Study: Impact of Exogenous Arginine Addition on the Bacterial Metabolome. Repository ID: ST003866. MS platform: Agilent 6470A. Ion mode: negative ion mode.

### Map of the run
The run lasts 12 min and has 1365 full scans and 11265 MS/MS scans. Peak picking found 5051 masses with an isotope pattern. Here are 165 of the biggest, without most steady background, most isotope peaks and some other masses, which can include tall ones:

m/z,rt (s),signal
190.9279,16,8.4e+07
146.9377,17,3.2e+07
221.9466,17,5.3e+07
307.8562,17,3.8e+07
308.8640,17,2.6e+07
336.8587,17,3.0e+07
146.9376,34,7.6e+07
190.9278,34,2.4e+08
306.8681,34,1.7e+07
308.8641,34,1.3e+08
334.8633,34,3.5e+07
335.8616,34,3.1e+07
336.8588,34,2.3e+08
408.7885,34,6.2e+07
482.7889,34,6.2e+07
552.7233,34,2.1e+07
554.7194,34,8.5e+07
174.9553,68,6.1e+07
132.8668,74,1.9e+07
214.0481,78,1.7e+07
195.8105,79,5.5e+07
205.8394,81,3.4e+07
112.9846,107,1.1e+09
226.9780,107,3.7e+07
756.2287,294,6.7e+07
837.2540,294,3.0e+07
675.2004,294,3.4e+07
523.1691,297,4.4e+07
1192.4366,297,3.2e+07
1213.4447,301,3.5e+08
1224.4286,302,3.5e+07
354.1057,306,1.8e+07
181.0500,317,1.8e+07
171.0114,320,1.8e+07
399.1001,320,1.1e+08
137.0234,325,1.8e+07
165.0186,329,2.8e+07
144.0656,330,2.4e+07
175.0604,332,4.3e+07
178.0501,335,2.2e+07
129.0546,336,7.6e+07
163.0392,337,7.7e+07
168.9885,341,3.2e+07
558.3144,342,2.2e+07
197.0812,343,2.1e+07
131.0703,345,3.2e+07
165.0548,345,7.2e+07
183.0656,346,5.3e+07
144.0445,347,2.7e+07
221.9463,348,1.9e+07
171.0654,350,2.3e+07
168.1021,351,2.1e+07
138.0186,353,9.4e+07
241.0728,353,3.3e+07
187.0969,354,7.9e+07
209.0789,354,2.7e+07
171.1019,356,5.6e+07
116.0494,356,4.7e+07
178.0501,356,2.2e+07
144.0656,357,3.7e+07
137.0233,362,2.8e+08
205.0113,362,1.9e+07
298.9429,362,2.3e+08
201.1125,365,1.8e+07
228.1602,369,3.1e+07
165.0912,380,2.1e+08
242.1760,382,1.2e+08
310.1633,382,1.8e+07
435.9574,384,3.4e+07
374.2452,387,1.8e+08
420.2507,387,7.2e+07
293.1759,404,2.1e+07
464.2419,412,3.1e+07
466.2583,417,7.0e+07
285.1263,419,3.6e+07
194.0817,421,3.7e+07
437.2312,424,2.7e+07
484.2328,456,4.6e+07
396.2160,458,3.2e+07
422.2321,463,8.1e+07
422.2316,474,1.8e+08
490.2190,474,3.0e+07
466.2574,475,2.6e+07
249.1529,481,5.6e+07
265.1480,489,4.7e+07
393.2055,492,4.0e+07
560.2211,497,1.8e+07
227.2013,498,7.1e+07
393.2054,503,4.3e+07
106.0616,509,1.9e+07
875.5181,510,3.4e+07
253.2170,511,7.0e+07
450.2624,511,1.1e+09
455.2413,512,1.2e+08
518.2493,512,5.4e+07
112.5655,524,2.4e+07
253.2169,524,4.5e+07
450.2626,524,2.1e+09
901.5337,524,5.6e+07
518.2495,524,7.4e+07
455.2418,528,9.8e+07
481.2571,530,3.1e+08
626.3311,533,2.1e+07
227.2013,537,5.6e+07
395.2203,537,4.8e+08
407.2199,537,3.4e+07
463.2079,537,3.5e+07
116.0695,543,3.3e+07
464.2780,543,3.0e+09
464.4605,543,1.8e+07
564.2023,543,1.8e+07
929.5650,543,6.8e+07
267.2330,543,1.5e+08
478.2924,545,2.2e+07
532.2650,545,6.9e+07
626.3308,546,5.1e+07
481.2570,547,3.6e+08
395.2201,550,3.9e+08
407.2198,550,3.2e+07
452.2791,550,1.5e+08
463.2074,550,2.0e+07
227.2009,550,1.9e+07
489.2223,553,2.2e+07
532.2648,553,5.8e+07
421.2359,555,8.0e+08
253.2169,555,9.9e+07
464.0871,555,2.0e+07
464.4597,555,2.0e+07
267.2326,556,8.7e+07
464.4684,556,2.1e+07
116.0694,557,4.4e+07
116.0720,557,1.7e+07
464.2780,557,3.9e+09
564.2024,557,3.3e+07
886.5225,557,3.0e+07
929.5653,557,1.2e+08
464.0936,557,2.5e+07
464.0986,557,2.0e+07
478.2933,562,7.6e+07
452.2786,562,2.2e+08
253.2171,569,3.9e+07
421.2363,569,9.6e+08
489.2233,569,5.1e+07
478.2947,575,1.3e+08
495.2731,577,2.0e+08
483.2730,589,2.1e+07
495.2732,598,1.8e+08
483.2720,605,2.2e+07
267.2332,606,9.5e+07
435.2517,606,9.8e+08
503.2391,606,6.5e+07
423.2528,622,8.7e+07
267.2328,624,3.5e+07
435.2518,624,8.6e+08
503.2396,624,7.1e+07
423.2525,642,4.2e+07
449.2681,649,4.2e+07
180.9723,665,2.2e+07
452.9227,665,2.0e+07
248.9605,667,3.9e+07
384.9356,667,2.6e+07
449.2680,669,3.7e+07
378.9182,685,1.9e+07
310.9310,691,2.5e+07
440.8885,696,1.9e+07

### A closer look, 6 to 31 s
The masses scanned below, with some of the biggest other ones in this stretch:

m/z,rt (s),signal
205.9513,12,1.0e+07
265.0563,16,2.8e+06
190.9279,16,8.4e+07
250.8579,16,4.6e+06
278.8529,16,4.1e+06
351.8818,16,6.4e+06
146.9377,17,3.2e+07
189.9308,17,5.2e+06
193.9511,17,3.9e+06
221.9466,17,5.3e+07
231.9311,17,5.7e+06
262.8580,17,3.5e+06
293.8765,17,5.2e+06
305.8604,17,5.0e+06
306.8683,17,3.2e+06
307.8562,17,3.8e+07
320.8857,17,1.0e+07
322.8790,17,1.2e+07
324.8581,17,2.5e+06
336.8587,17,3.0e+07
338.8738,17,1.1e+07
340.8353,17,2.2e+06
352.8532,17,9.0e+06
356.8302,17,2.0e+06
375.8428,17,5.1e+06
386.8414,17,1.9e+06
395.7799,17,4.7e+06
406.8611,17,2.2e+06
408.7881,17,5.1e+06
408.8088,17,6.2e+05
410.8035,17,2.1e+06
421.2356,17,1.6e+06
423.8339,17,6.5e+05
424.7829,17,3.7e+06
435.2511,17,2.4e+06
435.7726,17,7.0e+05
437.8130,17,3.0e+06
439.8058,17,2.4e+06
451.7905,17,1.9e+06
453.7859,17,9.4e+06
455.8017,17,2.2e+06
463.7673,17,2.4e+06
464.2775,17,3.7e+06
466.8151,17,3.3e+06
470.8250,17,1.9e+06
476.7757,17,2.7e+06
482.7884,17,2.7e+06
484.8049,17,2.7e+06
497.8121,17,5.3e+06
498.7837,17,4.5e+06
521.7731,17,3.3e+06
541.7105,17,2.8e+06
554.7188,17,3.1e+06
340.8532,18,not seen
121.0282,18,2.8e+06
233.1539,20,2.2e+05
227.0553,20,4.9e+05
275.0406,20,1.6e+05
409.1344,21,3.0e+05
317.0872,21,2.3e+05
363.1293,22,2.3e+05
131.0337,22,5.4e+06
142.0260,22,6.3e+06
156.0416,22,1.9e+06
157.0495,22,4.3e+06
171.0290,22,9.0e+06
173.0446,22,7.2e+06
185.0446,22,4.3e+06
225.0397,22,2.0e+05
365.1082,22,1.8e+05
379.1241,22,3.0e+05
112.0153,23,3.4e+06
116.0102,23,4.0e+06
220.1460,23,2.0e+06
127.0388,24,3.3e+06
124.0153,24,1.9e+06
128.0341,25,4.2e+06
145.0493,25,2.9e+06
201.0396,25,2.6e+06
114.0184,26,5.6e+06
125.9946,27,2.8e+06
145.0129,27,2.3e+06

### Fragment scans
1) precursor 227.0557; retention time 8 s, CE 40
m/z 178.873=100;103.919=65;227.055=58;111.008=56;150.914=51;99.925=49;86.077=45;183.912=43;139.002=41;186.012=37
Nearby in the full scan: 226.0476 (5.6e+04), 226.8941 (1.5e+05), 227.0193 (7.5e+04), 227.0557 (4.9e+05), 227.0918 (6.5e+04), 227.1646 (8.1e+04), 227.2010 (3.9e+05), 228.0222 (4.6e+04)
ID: Ion formula probably C10H11O6-. This scan alone may not settle the call. The spectrum may be mixed.

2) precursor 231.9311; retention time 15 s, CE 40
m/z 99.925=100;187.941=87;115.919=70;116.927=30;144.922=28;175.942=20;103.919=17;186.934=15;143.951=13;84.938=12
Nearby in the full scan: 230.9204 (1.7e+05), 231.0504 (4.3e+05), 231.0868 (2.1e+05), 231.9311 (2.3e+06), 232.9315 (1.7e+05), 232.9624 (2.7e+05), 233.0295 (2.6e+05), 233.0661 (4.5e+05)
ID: Likely inorganic or metal-containing ion.

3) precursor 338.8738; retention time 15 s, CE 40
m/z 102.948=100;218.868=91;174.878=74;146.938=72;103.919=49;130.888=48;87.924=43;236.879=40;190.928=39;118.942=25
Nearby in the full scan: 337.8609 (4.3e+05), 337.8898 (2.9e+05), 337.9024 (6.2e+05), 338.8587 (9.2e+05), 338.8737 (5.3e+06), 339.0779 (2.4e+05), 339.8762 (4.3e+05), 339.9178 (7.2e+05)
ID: Likely inorganic or metal-containing ion.

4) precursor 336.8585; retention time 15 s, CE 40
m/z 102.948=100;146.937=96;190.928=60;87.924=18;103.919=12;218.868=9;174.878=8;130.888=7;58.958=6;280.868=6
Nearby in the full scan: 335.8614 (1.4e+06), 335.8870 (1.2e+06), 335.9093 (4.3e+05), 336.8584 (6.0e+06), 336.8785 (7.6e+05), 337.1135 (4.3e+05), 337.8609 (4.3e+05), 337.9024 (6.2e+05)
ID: Likely inorganic or metal-containing ion.

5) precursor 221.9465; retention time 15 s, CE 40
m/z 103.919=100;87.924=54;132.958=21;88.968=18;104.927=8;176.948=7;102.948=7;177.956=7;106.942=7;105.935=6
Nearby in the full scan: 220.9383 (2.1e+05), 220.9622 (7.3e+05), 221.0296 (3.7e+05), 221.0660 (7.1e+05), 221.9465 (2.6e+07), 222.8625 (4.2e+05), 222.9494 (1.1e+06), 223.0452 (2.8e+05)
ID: Likely inorganic or metal-containing ion.

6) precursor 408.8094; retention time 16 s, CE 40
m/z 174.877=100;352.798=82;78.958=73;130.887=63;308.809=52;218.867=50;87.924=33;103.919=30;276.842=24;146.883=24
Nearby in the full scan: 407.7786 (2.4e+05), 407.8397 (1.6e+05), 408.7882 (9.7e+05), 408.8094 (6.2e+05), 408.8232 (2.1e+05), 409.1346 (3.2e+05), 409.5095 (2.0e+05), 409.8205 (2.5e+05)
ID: Likely inorganic or metal-containing ion. The spectrum may be mixed.

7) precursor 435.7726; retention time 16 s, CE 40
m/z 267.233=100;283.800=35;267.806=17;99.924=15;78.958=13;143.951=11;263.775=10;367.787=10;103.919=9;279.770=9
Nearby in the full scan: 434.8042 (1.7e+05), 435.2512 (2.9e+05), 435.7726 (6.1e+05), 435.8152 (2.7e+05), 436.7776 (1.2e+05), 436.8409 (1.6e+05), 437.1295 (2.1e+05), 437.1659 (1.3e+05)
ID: Likely inorganic or metal-containing ion. The spectrum may be mixed.

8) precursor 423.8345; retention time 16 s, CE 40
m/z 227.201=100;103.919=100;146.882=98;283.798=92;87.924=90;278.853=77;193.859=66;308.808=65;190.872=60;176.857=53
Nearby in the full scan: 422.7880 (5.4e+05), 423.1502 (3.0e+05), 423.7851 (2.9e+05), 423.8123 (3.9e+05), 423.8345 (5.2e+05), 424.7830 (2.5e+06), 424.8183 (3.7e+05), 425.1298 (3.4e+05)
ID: Likely inorganic or metal-containing ion. The spectrum may be mixed.

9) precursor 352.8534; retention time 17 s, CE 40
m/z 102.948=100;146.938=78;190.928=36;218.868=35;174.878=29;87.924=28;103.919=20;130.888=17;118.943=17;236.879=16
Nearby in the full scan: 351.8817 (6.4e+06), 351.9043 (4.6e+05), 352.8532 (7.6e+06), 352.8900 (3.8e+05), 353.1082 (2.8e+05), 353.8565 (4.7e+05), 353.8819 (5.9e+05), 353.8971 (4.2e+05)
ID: Likely inorganic or metal-containing ion.

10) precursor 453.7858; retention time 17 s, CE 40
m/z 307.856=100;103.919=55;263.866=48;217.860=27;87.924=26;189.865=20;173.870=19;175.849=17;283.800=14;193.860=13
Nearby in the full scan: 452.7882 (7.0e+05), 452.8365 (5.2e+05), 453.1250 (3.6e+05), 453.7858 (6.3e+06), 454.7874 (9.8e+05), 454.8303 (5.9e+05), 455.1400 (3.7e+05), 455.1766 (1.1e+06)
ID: Likely inorganic or metal-containing ion.

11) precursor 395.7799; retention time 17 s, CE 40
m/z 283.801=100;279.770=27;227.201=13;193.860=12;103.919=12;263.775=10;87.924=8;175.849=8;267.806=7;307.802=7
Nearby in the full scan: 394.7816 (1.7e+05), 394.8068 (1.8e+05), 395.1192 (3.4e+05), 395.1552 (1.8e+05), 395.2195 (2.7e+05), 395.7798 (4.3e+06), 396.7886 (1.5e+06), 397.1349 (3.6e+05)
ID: Likely inorganic or metal-containing ion.

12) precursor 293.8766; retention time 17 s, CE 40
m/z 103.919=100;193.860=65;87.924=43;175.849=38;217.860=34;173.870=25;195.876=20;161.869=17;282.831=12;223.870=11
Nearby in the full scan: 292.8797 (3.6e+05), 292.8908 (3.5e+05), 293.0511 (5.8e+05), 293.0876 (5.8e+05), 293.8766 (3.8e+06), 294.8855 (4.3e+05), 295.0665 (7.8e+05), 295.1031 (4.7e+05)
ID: Likely inorganic or metal-containing ion.

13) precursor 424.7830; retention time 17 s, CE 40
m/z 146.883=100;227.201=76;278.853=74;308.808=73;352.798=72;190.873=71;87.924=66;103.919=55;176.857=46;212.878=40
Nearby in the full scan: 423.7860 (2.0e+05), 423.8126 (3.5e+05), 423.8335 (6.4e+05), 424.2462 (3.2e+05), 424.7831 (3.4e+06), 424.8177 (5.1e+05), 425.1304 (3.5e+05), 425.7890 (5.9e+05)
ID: Likely inorganic or metal-containing ion.

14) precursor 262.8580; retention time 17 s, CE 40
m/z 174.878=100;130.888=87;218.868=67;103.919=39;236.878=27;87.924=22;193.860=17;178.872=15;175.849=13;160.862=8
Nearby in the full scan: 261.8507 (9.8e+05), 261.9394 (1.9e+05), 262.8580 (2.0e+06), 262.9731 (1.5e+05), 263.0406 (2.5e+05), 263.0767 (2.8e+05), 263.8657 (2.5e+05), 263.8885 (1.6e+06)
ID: Likely inorganic or metal-containing ion.

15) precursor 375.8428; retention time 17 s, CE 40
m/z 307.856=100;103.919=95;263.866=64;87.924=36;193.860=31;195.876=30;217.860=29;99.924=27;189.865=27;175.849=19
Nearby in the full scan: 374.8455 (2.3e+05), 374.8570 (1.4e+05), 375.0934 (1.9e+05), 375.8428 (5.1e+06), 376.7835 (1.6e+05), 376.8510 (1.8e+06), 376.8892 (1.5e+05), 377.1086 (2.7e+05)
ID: Likely inorganic or metal-containing ion.

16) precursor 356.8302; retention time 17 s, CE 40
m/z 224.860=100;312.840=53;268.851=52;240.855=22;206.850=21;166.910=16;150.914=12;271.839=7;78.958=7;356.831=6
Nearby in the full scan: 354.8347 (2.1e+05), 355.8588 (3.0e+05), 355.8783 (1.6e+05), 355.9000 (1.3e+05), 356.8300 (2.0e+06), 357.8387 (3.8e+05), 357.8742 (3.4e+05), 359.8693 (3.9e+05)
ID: Likely inorganic or metal-containing ion.

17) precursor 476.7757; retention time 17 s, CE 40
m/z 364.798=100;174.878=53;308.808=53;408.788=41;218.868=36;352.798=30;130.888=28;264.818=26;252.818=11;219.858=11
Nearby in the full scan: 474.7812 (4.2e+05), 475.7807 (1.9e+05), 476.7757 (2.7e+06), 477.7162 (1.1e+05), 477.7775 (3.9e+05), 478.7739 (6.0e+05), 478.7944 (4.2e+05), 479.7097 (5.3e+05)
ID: Likely inorganic or metal-containing ion.

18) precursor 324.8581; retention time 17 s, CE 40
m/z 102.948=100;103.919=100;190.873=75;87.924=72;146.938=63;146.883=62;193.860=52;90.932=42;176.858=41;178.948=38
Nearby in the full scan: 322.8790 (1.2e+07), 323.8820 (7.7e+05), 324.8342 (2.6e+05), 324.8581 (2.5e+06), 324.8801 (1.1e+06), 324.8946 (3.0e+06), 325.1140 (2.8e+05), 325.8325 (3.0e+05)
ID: Likely inorganic or metal-containing ion. The spectrum may be mixed.

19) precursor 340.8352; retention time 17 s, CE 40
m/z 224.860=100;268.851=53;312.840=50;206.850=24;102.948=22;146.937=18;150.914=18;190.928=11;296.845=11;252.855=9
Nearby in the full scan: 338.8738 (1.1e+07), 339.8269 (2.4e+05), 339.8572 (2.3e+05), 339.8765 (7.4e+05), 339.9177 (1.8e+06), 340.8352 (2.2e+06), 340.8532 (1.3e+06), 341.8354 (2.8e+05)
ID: Likely inorganic or metal-containing ion.

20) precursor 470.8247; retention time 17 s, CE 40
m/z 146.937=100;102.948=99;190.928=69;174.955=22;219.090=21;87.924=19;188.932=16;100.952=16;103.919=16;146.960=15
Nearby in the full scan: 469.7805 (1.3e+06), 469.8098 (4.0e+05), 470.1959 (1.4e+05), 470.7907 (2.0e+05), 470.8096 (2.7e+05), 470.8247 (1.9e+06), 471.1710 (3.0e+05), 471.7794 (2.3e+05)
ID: Likely inorganic or metal-containing ion.

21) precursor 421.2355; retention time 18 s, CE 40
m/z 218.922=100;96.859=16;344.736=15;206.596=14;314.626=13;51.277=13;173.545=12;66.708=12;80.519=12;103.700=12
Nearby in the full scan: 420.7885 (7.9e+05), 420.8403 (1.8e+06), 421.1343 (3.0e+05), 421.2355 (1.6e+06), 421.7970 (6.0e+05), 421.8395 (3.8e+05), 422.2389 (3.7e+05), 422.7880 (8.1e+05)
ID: Ion formula probably C20H38O7P-. This scan alone may not settle the call. Much of the strong signal is not assigned to this ion. The spectrum may be mixed.

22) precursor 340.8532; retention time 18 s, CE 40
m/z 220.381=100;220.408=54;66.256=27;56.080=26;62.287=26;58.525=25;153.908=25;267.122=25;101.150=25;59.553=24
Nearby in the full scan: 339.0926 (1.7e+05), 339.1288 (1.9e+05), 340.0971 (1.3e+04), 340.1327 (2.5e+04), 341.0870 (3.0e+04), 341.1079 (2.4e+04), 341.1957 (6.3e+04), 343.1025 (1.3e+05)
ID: Likely inorganic or metal-containing ion. This scan alone may not settle the call.

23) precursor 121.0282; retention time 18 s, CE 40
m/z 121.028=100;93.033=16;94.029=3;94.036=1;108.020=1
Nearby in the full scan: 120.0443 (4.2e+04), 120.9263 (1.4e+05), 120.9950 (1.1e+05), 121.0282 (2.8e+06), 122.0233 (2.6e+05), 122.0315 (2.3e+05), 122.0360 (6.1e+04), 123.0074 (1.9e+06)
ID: Ion formula probably C7H5O2-. This ion alone may not settle the call.
Peak assignments:
- 93.033 = C6H5O- (loss of CO)
- 121.028 = C7H5O2- precursor

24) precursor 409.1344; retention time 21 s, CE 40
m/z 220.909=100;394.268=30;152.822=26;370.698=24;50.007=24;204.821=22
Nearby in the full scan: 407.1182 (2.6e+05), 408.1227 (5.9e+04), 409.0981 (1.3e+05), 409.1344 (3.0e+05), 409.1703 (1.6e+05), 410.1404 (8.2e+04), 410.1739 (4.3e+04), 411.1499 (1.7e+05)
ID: Ion formula probably C16H25O12-. This ion alone may not settle the call. Much of the strong signal is not assigned to this ion.

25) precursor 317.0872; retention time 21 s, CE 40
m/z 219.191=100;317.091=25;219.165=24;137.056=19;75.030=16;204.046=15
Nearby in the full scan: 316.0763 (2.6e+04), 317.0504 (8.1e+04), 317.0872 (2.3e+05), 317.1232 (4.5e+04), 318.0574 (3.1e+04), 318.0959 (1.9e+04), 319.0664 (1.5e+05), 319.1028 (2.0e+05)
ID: Ion formula probably C13H17O9-. This ion alone may not settle the call. Much of the strong signal is not assigned to this ion.

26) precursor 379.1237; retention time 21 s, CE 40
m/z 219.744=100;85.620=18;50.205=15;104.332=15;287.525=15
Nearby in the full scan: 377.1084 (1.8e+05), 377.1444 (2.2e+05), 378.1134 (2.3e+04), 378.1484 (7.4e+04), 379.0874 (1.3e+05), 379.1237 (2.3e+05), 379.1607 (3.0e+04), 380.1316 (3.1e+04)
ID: Ion formula probably C15H23O11-. This ion alone may not settle the call. Much of the strong signal is not assigned to this ion.

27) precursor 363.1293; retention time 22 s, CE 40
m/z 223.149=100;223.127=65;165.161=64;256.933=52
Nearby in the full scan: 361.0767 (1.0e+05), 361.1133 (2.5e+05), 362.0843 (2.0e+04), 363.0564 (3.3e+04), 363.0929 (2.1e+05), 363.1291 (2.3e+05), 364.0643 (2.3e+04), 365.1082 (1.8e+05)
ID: Ion formula probably C15H23O10-. This scan alone may not settle the call. Much of the strong signal is not assigned to this ion. The spectrum may be mixed.

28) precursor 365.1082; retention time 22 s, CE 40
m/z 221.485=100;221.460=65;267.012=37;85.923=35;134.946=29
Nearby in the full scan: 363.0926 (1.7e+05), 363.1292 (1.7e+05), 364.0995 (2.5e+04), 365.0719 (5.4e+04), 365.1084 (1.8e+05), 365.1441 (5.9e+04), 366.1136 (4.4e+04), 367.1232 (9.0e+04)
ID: Ion formula probably C14H21O11-. This ion alone may not settle the call. Much of the strong signal is not assigned to this ion.

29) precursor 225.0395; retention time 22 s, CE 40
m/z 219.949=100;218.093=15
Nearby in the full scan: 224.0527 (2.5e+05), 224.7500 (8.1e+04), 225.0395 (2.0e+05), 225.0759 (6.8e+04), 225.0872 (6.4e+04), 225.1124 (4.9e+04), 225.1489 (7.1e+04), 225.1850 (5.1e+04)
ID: Ion formula probably C10H9O6-. This ion alone may not settle the call. Much of the strong signal is not assigned to this ion. The spectrum may be mixed.

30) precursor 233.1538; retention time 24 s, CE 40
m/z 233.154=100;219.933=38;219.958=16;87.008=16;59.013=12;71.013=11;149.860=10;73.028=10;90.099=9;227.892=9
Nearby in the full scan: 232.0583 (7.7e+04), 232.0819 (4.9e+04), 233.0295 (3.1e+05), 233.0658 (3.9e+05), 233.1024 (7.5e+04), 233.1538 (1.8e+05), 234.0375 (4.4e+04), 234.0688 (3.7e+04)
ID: Ion formula C15H21O2-; adduct and structure open. This scan alone may not settle the call. The spectrum may be mixed.

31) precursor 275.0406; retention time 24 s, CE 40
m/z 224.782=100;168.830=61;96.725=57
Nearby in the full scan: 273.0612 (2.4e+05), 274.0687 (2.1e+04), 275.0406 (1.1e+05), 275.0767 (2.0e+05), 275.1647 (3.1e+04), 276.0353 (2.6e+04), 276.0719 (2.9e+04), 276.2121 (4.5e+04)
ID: Ion formula probably C10H11O9-. This ion alone may not settle the call. Much of the strong signal is not assigned to this ion. The spectrum may be mixed.

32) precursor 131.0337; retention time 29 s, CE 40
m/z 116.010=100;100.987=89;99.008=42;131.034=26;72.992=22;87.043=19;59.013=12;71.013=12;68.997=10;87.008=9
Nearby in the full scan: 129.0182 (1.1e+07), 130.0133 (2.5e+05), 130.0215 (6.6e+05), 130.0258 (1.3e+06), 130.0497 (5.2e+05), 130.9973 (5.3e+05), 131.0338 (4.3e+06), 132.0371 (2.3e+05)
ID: Ion formula C5H7O4-; adduct and structure open.
Peak assignments:
- 59.013 = C2H3O2- (loss of C3H4O2)
- 68.997 = C3HO2- (loss of C2H6O2)
- 71.013 = C3H3O2- (loss of C2H4O2)
- 72.992 = C2HO3- (loss of C3H6O)
- 87.008 = C3H3O3- (loss of C2H4O)
- 87.043 = C4H7O2- (loss of CO2)
- 99.008 = C4H3O3- (loss of CH4O)
- 100.987 = C3HO4- (loss of C2H6)
- 131.034 = C5H7O4- precursor

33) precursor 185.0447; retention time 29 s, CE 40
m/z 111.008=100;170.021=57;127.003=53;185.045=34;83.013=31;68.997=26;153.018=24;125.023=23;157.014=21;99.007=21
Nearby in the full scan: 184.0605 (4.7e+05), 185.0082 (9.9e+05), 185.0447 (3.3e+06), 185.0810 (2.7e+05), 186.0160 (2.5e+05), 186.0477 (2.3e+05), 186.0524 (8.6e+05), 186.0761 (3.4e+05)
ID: Ion formula probably C8H9O5-.
Peak assignments:
- 68.997 = C3HO2- (loss of C5H8O3)
- 83.013 = C4H3O2- (loss of C4H6O3)
- 99.007 = C4H3O3- (loss of C4H6O2)
- 111.008 = C5H3O3- (loss of C3H6O2)
- 125.023 = C6H5O3- (loss of C2H4O2)
- 127.003 = C5H3O4- (loss of C3H6O)
- 153.018 = C7H5O4- (loss of CH4O)
- 157.014 = C6H5O5- (loss of C2H4)
- 185.045 = C8H9O5- precursor

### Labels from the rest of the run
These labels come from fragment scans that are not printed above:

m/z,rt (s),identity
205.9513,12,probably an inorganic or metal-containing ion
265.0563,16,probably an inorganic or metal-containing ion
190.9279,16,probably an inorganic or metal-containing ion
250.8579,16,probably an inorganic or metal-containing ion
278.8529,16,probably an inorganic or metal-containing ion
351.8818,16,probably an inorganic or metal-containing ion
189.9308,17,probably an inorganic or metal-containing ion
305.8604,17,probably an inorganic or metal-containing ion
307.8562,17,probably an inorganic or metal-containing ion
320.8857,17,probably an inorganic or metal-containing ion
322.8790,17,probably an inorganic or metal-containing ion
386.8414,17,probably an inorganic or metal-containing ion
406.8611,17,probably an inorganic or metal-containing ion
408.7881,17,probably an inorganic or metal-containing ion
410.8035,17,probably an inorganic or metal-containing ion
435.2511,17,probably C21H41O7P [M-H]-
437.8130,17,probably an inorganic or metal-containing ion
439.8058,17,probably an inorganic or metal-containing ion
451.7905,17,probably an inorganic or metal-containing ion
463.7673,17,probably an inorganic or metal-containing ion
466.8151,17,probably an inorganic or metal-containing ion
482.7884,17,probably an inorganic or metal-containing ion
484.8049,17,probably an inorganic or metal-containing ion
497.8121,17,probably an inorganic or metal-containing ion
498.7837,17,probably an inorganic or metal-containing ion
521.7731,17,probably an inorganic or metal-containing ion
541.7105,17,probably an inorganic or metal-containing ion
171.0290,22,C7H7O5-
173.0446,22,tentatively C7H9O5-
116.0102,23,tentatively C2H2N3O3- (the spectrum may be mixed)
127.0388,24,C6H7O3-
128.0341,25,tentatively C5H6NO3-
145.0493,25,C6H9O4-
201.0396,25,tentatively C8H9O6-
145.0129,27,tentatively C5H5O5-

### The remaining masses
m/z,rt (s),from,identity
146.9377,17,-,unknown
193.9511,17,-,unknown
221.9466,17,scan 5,probably an inorganic or metal-containing ion
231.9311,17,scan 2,probably an inorganic or metal-containing ion
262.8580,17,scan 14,probably an inorganic or metal-containing ion
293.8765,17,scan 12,probably an inorganic or metal-containing ion
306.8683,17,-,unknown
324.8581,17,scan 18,probably an inorganic or metal-containing ion
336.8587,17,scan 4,probably an inorganic or metal-containing ion
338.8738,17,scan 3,probably an inorganic or metal-containing ion
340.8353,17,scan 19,probably an inorganic or metal-containing ion
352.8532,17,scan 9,probably an inorganic or metal-containing ion
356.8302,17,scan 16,probably an inorganic or metal-containing ion
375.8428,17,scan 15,probably an inorganic or metal-containing ion
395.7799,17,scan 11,probably an inorganic or metal-containing ion
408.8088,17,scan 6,probably an inorganic or metal-containing ion
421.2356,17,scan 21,tentatively C20H38O7P- (the spectrum may be mixed)
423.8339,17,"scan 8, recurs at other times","probably an inorganic or metal-containing ion (perhaps background, or a peak's tail)"
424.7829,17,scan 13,probably an inorganic or metal-containing ion
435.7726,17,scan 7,probably an inorganic or metal-containing ion
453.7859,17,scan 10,probably an inorganic or metal-containing ion
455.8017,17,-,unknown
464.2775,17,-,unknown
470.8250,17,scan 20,probably an inorganic or metal-containing ion
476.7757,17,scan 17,probably an inorganic or metal-containing ion
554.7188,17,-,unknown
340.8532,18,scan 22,"probably an inorganic or metal-containing ion (not in the survey scan, so doubtful)"
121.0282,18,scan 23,tentatively C7H5O2-
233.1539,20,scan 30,probably C15H21O2- (the spectrum may be mixed)
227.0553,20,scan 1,tentatively C10H11O6- (the spectrum may be mixed)
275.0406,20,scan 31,tentatively C10H11O9- (the spectrum may be mixed)
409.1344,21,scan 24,tentatively C16H25O12- (the spectrum may be mixed)
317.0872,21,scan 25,tentatively C13H17O9- (the spectrum may be mixed)
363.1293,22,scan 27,tentatively C15H23O10- (the spectrum may be mixed)
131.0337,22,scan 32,C5H7O4-
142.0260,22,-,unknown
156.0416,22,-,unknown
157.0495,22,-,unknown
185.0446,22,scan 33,tentatively C8H9O5-
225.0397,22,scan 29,tentatively C10H9O6- (the spectrum may be mixed)
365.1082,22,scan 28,tentatively C14H21O11- (the spectrum may be mixed)
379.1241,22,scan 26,tentatively C15H23O11- (the spectrum may be mixed)
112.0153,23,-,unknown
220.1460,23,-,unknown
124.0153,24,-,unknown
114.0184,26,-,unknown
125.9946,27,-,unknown